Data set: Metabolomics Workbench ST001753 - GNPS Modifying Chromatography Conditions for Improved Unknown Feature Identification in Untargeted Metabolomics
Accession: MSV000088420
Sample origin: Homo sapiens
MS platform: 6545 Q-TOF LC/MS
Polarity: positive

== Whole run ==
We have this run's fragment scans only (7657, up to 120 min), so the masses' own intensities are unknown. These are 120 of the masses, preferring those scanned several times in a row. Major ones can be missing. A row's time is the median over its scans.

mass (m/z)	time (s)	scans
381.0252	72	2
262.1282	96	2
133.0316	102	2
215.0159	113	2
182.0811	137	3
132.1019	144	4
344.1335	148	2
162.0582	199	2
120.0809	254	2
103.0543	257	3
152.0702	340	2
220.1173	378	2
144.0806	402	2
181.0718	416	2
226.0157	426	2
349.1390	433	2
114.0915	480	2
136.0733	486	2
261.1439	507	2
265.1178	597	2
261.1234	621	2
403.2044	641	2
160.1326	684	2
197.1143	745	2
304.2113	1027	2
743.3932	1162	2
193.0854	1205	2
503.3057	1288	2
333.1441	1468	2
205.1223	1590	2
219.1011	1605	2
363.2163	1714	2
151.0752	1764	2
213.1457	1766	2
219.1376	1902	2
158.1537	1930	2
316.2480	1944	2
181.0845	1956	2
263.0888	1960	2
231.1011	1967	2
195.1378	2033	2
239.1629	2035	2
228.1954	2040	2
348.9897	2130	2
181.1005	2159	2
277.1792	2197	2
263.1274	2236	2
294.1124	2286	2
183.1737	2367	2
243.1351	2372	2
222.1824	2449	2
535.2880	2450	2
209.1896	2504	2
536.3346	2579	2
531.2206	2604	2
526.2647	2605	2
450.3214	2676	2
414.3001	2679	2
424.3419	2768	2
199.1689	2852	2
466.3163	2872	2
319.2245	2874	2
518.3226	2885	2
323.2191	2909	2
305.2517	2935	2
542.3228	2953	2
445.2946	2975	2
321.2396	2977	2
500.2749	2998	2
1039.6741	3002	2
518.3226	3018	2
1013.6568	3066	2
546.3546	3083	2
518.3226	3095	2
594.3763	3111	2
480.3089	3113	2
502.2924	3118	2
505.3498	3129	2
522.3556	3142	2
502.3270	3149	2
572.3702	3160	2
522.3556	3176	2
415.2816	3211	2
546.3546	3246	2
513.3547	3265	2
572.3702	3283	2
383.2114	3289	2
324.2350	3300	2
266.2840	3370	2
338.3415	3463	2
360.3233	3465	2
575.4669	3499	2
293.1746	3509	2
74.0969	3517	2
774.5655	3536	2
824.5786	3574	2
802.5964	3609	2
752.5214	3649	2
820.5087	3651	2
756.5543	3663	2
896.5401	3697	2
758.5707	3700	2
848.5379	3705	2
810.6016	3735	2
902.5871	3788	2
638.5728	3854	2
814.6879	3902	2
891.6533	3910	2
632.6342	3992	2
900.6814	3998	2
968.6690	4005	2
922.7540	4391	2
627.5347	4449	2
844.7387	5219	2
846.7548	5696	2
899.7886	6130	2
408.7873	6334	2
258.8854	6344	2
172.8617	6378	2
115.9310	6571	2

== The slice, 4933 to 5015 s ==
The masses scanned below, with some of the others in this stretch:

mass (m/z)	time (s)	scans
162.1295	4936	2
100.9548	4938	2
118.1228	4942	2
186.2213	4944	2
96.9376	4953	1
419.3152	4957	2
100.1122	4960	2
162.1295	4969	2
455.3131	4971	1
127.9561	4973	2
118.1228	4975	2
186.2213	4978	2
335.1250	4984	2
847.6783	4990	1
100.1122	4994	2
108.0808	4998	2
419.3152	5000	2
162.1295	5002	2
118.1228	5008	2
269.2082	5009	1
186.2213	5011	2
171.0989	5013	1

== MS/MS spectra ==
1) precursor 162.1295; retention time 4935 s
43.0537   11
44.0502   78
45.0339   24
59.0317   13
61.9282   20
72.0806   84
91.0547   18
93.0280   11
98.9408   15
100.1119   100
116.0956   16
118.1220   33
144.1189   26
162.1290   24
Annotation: Neutral losses: H2O to 144.1189. By mass alone: 100.1119 C6H14N+, 91.0547 C7H7+, 72.0806 C4H10N+, 44.0502 C2H6N+, 43.0537 C3H7+. Possible markers: 91.0547 (benzyl or tropylium). No confident formula. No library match.

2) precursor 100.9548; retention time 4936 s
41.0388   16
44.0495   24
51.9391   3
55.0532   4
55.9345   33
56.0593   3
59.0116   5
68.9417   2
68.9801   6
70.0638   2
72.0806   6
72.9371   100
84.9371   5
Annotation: Neutral losses: CH3NO to 55.9345. No confident formula. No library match.

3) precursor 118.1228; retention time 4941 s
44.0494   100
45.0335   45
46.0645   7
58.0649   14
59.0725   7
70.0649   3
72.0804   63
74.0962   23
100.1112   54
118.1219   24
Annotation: N,N-Diethylethanolamine, C6H15NO, [M+H]+, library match (level 2). SMILES N(CC)(CC)CCO. Belongs to Organonitrogen compounds.
Fragment ions:
  44.0494 C2H6N+
  45.0335 C2H5O+
  46.0645 C2H8N+
  58.0649 C3H8N+
  70.0649 C4H8N+
  72.0804 C4H10N+
  74.0962 C4H12N+
  100.1112 C6H14N+
  118.1219 C6H16NO+ (precursor)

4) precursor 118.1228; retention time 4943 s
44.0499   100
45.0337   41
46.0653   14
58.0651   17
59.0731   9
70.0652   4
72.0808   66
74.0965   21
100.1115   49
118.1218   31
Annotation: Level 2: N,N-Diethylethanolamine | C6H15NO | [M+H]+ | C(CO)N(CC)CC No standard was run, so an isomer is possible. Compound class: Organonitrogen compounds.
Fragment ions:
  44.0499 C2H6N+
  45.0337 C2H5O+
  46.0653 C2H8N+
  58.0651 C3H8N+
  70.0652 C4H8N+
  72.0808 C4H10N+
  74.0965 C4H12N+
  100.1115 C6H14N+
  118.1218 C6H16NO+ (precursor)

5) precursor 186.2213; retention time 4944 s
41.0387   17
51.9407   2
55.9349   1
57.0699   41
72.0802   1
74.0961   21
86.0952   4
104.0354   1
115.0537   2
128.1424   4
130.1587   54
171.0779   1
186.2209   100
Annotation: Ion formula C12H28N+; adduct and structure open. Estimated probability 1.00. Class: Organonitrogen compounds.
Fragment ions:
  41.0387 C3H5+
  57.0699 C4H9+
  74.0961 C4H12N+
  128.1424 C8H18N+
  130.1587 C8H20N+
  186.2209 C12H28N+ (precursor)

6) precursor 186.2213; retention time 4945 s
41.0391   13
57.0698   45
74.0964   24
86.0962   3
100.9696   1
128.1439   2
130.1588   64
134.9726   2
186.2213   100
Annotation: Tributylamine, C12H27N, [M+H]+, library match (level 2). SMILES CCCCN(CCCC)CCCC Isomers are not excluded.
Fragment ions:
  57.0698 C4H9+ (*CCCC)
  74.0964 C4H12N+
  86.0962 C5H12N+
  128.1439 C8H18N+ (*N(CCCC)CCCC)
  130.1588 C8H20N+ (*N(CCCC)CCCC)
  186.2213 C12H28N+ (precursor)

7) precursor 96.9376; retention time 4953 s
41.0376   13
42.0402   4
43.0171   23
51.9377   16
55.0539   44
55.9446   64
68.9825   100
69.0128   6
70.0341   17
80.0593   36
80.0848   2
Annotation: No confident formula. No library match.

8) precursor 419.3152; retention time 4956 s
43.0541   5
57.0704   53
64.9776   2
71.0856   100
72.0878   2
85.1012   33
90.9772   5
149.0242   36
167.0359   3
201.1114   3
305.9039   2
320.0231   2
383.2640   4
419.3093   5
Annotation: [M+H]+, C26H42O4, CC(CCOC(=O)c1ccccc1C(=O)OCCC(C)CC(C)(C)C)CC(C)(C)C, Bis(3,5,5-trimethylhexyl) phthalate [level 2] The spectrum does not separate it from Maxacalcitol (C=C1C(=CC=C2CCCC3(C)C2CCC3C(C)OCCC(C)(C)O)CC(O)CC1O).
Fragment ions:
  43.0541 C3H7+
  57.0704 C4H9+
  71.0856 C5H11+
  85.1012 C6H13+

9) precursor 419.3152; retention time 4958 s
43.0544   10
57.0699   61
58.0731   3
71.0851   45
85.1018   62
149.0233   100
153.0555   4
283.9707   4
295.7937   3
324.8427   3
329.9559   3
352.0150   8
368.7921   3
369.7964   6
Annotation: Candidate ion formulas, none certain: C26H43O4+, score 0.85. If right, neutral C26H42O4, [M+H]+. If C26H43O4+: peaks explained: 149.0233 C8H5O3+, 85.1018 C6H13+, 71.0851 C5H11+, 57.0699 C4H9+, 43.0544 C3H7+. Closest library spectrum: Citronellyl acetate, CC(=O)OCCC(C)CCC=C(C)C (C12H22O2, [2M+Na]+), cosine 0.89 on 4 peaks; too weak to name it.

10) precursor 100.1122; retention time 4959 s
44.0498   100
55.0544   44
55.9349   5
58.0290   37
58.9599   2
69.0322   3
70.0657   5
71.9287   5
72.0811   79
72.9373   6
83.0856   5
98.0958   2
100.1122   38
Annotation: Likely formula C6H13N ([M+H]+, ion C6H14N+). Estimated probability 0.97.
Fragment ions:
  44.0498 C2H6N+
  55.0544 C4H7+
  70.0657 C4H8N+
  72.0811 C4H10N+
  83.0856 C6H11+
  100.1122 C6H14N+ (precursor)
Chance of each structure for C6H13N [M+H]+:
  13% CC1CCCCN1
  6% Cyclohexylamine, NC1CCCCC1
  3% 2,5-dimethylpyrrolidine, CC1CCC(C)N1
  78% other

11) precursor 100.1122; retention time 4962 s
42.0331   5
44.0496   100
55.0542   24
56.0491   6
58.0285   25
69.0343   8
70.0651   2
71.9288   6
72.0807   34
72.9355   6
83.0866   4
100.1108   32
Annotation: Likely formula C6H13N ([M+H]+, ion C6H14N+). Estimated probability 0.97.
Fragment ions:
  42.0331 C2H4N+
  44.0496 C2H6N+
  55.0542 C4H7+
  56.0491 C3H6N+
  72.0807 C4H10N+
  100.1108 C6H14N+ (precursor)
Chance of each structure for C6H13N [M+H]+:
  13% CC1CCCCN1
  6% Cyclohexylamine, NC1CCCCC1
  3% 2,5-dimethylpyrrolidine, CC1CCC(C)N1
  78% other

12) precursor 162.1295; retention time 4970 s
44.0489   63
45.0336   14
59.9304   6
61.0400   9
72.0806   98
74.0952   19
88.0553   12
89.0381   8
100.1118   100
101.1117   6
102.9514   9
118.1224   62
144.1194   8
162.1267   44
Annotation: By mass alone: 100.1118 C6H14N+, 72.0806 C4H10N+, 44.0489 C2H6N+. No confident formula. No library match.

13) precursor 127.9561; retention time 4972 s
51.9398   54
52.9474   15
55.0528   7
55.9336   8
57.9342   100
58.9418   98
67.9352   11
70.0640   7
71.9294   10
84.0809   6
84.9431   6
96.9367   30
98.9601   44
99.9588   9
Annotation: Likely inorganic or metal-containing ion. Estimated probability 0.80.

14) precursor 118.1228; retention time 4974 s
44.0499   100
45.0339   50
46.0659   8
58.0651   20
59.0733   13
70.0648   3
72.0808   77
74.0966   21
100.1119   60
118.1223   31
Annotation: [M+H]+, C6H15NO, CCN(CC)CCO, N,N-Diethylethanolamine [level 2]. (Organic nitrogen compounds > Organonitrogen compounds).
Fragment ions:
  44.0499 C2H6N+
  45.0339 C2H5O+
  46.0659 C2H8N+
  58.0651 C3H8N+
  70.0648 C4H8N+
  72.0808 C4H10N+
  74.0966 C4H12N+
  100.1119 C6H14N+
  118.1223 C6H16NO+ (precursor)

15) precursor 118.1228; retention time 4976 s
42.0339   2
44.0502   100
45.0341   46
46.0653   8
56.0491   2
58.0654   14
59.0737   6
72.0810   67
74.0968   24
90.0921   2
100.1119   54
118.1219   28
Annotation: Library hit: N,N-Diethylethanolamine; C6H15NO; [M+H]+; CCN(CC)CCO. (Organonitrogen compounds).
Fragment ions:
  44.0502 C2H6N+
  45.0341 C2H5O+
  46.0653 C2H8N+
  56.0491 C3H6N+
  58.0654 C3H8N+
  72.0810 C4H10N+
  74.0968 C4H12N+
  100.1119 C6H14N+
  118.1219 C6H16NO+ (precursor)

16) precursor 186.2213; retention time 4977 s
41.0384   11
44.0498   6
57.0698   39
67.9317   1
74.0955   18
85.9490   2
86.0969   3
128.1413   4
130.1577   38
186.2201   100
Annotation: Ion formula C12H28N+; adduct and structure open. Estimated probability 1.00. Class: Organonitrogen compounds.
Fragment ions:
  41.0384 C3H5+
  44.0498 C2H6N+
  57.0698 C4H9+
  74.0955 C4H12N+
  86.0969 C5H12N+
  186.2201 C12H28N+ (precursor)

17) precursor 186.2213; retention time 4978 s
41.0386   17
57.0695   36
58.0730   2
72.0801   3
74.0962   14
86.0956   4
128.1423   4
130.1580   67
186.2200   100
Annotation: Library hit: Tributylamine; C12H27N; [M+H]+; CCCCN(CCCC)CCCC.
Fragment ions:
  57.0695 C4H9+ (*CCCC)
  72.0801 C4H10N+
  74.0962 C4H12N+
  86.0956 C5H12N+
  128.1423 C8H18N+ (*N(CCCC)CCCC)
  130.1580 C8H20N+ (*N(CCCC)CCCC)
  186.2200 C12H28N+ (precursor)

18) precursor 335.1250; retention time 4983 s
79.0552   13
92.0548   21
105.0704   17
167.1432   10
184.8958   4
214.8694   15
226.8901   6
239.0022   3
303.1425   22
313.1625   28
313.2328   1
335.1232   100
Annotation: By mass alone: 167.1432 C11H19O+, 105.0704 C8H9+. No confident formula. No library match.

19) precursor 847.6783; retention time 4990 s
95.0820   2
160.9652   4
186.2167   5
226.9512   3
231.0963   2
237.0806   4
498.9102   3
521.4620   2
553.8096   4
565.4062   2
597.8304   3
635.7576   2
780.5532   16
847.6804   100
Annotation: Best ion formula, uncertain: C53H92NaO6+. This ion alone may not settle the call.

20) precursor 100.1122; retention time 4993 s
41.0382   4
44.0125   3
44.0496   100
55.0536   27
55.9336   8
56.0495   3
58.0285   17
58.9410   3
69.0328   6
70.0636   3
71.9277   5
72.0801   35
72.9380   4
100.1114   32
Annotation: Likely formula C6H13N ([M+H]+, ion C6H14N+). Estimated probability 0.97.
Fragment ions:
  41.0382 C3H5+
  44.0496 C2H6N+
  55.0536 C4H7+
  72.0801 C4H10N+
  100.1114 C6H14N+ (precursor)
Chance of each structure for C6H13N [M+H]+:
  13% CC1CCCCN1
  6% Cyclohexylamine, NC1CCCCC1
  3% 2,5-dimethylpyrrolidine, CC1CCC(C)N1
  78% other

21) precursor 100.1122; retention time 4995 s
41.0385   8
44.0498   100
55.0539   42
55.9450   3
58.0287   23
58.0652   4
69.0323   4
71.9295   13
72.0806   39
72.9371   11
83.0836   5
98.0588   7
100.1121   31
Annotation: Likely formula C6H13N ([M+H]+, ion C6H14N+). Estimated probability 0.97.
Fragment ions:
  41.0385 C3H5+
  44.0498 C2H6N+
  55.0539 C4H7+
  58.0652 C3H8N+
  72.0806 C4H10N+
  100.1121 C6H14N+ (precursor)
Chance of each structure for C6H13N [M+H]+:
  13% CC1CCCCN1
  6% Cyclohexylamine, NC1CCCCC1
  3% 2,5-dimethylpyrrolidine, CC1CCC(C)N1
  78% other

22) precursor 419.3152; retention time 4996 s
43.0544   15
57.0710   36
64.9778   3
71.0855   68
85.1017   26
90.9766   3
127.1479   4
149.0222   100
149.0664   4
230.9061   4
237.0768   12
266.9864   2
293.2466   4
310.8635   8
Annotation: Level 2: Bis(3,5,5-trimethylhexyl) phthalate | C26H42O4 | [M+H]+ | CC(CCOC(=O)c1ccccc1C(=O)OCCC(C)CC(C)(C)C)CC(C)(C)C Regioisomers cannot be ruled out by MS2.
Fragment ions:
  43.0544 C3H7+
  71.0855 C5H11+
  85.1017 C6H13+
  127.1479 C9H19+
  149.0222 C8H5O3+

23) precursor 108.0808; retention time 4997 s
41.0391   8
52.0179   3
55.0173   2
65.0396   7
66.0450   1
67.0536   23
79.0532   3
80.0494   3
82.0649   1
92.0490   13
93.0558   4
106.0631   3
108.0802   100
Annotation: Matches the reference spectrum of 2,6-Dimethylpyridine. Formula C7H9N, ion [M+H]+, structure Cc1cccc(C)n1. Belongs to Organoheterocyclic compounds > Pyridines and derivatives.
Fragment ions:
  41.0391 C3H5+
  67.0536 C5H7+
  79.0532 C6H7+
  80.0494 C5H6N+
  92.0490 C6H6N+
  108.0802 C7H10N+ (precursor)

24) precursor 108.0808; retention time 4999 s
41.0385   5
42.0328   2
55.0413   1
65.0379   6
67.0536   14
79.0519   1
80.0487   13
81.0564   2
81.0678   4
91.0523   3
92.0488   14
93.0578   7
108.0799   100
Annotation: Formula C7H9N, ion [M+H]+. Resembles 2,6-Dimethylpyridine (Cc1cccc(C)n1) but not peak for peak; possibly an isomer. Ambiguous: 3,5-Dimethylpyridine (Cc1cncc(C)c1) fits too. Class: Organoheterocyclic compounds / Pyridines and derivatives.
Fragment ions:
  41.0385 C3H5+
  42.0328 C2H4N+
  65.0379 C5H5+
  67.0536 C5H7+
  80.0487 C5H6N+
  92.0488 C6H6N+
  93.0578 C6H7N+•
  108.0799 C7H10N+ (precursor)

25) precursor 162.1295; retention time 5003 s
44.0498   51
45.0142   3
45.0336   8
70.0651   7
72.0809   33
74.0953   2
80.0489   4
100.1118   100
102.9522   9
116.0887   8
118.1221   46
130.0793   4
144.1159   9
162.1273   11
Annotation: By mass alone: 100.1118 C6H14N+, 72.0809 C4H10N+, 70.0651 C4H8N+, 44.0498 C2H6N+. No confident formula. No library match.

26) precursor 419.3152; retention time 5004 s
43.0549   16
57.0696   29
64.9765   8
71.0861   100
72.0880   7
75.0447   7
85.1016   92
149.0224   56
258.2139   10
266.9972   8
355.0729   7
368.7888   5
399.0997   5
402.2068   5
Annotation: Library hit: Bis(3,5,5-trimethylhexyl) phthalate; C26H42O4; [M+H]+; CC(CCOC(=O)c1ccccc1C(=O)OCCC(C)CC(C)(C)C)CC(C)(C)C. Isomers are not excluded.
Fragment ions:
  43.0549 C3H7+
  57.0696 C4H9+
  71.0861 C5H11+
  85.1016 C6H13+
  149.0224 C8H5O3+

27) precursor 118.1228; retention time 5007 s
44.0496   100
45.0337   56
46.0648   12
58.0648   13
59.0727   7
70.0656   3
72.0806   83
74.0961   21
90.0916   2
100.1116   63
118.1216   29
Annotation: Level 2: N,N-Diethylethanolamine | C6H15NO | [M+H]+ | CCN(CC)CCO. Compound class: Organonitrogen compounds.
Fragment ions:
  44.0496 C2H6N+
  45.0337 C2H5O+
  46.0648 C2H8N+
  58.0648 C3H8N+
  70.0656 C4H8N+
  72.0806 C4H10N+
  74.0961 C4H12N+
  100.1116 C6H14N+
  118.1216 C6H16NO+ (precursor)

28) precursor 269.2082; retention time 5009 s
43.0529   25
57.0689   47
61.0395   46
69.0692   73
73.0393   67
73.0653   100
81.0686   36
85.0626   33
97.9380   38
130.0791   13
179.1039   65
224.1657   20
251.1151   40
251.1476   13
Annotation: By mass alone: 73.0653 C4H9O+, 69.0692 C5H9+, 57.0689 C4H9+. No confident formula. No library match.

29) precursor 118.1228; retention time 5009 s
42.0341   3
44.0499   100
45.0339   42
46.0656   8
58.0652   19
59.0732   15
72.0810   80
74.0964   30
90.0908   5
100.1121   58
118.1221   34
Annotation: Putatively N,N-Diethylethanolamine (C6H15NO, [M+H]+): CCN(CC)CCO No standard was run, so an isomer is possible. Belongs to Organic nitrogen compounds / Organonitrogen compounds.
Fragment ions:
  44.0499 C2H6N+
  45.0339 C2H5O+
  46.0656 C2H8N+
  58.0652 C3H8N+
  72.0810 C4H10N+
  74.0964 C4H12N+
  100.1121 C6H14N+
  118.1221 C6H16NO+ (precursor)

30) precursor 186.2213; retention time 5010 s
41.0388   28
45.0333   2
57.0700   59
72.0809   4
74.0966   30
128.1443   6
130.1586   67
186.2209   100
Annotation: Putatively Tributylamine (C12H27N, [M+H]+): CCCCN(CCCC)CCCC Stereochemistry is not determined.
Fragment ions:
  57.0700 C4H9+ (*CCCC)
  72.0809 C4H10N+
  74.0966 C4H12N+
  130.1586 C8H20N+ (*N(CCCC)CCCC)
  186.2209 C12H28N+ (precursor)

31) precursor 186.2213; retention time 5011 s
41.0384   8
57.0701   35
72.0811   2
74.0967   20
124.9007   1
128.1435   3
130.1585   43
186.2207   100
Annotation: [M+H]+ of Tributylamine (C12H27N); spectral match. C(CC)CN(CCCC)CCCC.
Fragment ions:
  57.0701 C4H9+ (*CCCC)
  72.0811 C4H10N+
  74.0967 C4H12N+
  128.1435 C8H18N+ (*N(CCCC)CCCC)
  130.1585 C8H20N+ (*N(CCCC)CCCC)
  186.2207 C12H28N+ (precursor)

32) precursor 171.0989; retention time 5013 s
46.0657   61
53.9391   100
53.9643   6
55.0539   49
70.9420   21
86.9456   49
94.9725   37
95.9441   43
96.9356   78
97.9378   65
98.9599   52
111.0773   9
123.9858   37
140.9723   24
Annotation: No confident formula. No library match.

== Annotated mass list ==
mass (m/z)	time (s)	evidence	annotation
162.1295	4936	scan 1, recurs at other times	unassigned (perhaps background, or a peak's tail)
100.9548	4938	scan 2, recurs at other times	unassigned (perhaps background, or a peak's tail)
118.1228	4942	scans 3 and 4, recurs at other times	putatively N,N-Diethylethanolamine, C6H15NO [M+H]+, usually a lab contaminant (perhaps background, or a peak's tail)
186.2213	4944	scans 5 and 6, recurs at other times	putatively Tributylamine, C12H27N [M+H]+, usually a lab contaminant (perhaps background, or a peak's tail)
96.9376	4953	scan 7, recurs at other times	unassigned (perhaps background, or a peak's tail)
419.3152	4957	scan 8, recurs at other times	putatively Bis(3,5,5-trimethylhexyl) phthalate or an isomer, C26H42O4 [M+H]+, usually a lab contaminant (perhaps background, or a peak's tail)
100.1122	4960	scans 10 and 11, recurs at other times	probably C6H13N [M+H]+ (perhaps background, or a peak's tail)
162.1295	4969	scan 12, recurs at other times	unassigned (perhaps background, or a peak's tail)
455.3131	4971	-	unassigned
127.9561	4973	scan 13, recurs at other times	probably an inorganic or metal-containing ion (perhaps background, or a peak's tail)
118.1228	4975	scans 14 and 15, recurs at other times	putatively N,N-Diethylethanolamine, C6H15NO [M+H]+, usually a lab contaminant (perhaps background, or a peak's tail)
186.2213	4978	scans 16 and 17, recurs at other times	putatively Tributylamine, C12H27N [M+H]+, usually a lab contaminant (perhaps background, or a peak's tail)
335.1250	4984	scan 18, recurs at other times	unassigned (perhaps background, or a peak's tail)
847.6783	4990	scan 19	tentatively C53H92NaO6+
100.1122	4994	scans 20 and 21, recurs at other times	probably C6H13N [M+H]+ (perhaps background, or a peak's tail)
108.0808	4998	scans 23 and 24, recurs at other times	putatively 2,6-Dimethylpyridine, C7H9N [M+H]+, usually a lab contaminant (perhaps background, or a peak's tail)
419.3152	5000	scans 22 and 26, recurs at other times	putatively Bis(3,5,5-trimethylhexyl) phthalate or an isomer, C26H42O4 [M+H]+, usually a lab contaminant (perhaps background, or a peak's tail)
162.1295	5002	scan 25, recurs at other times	unassigned (perhaps background, or a peak's tail)
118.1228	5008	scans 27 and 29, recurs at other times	putatively N,N-Diethylethanolamine, C6H15NO [M+H]+, usually a lab contaminant (perhaps background, or a peak's tail)
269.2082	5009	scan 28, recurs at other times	unassigned (perhaps background, or a peak's tail)
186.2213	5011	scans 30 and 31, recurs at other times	putatively Tributylamine, C12H27N [M+H]+, usually a lab contaminant (perhaps background, or a peak's tail)
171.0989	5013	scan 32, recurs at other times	unassigned (perhaps background, or a peak's tail)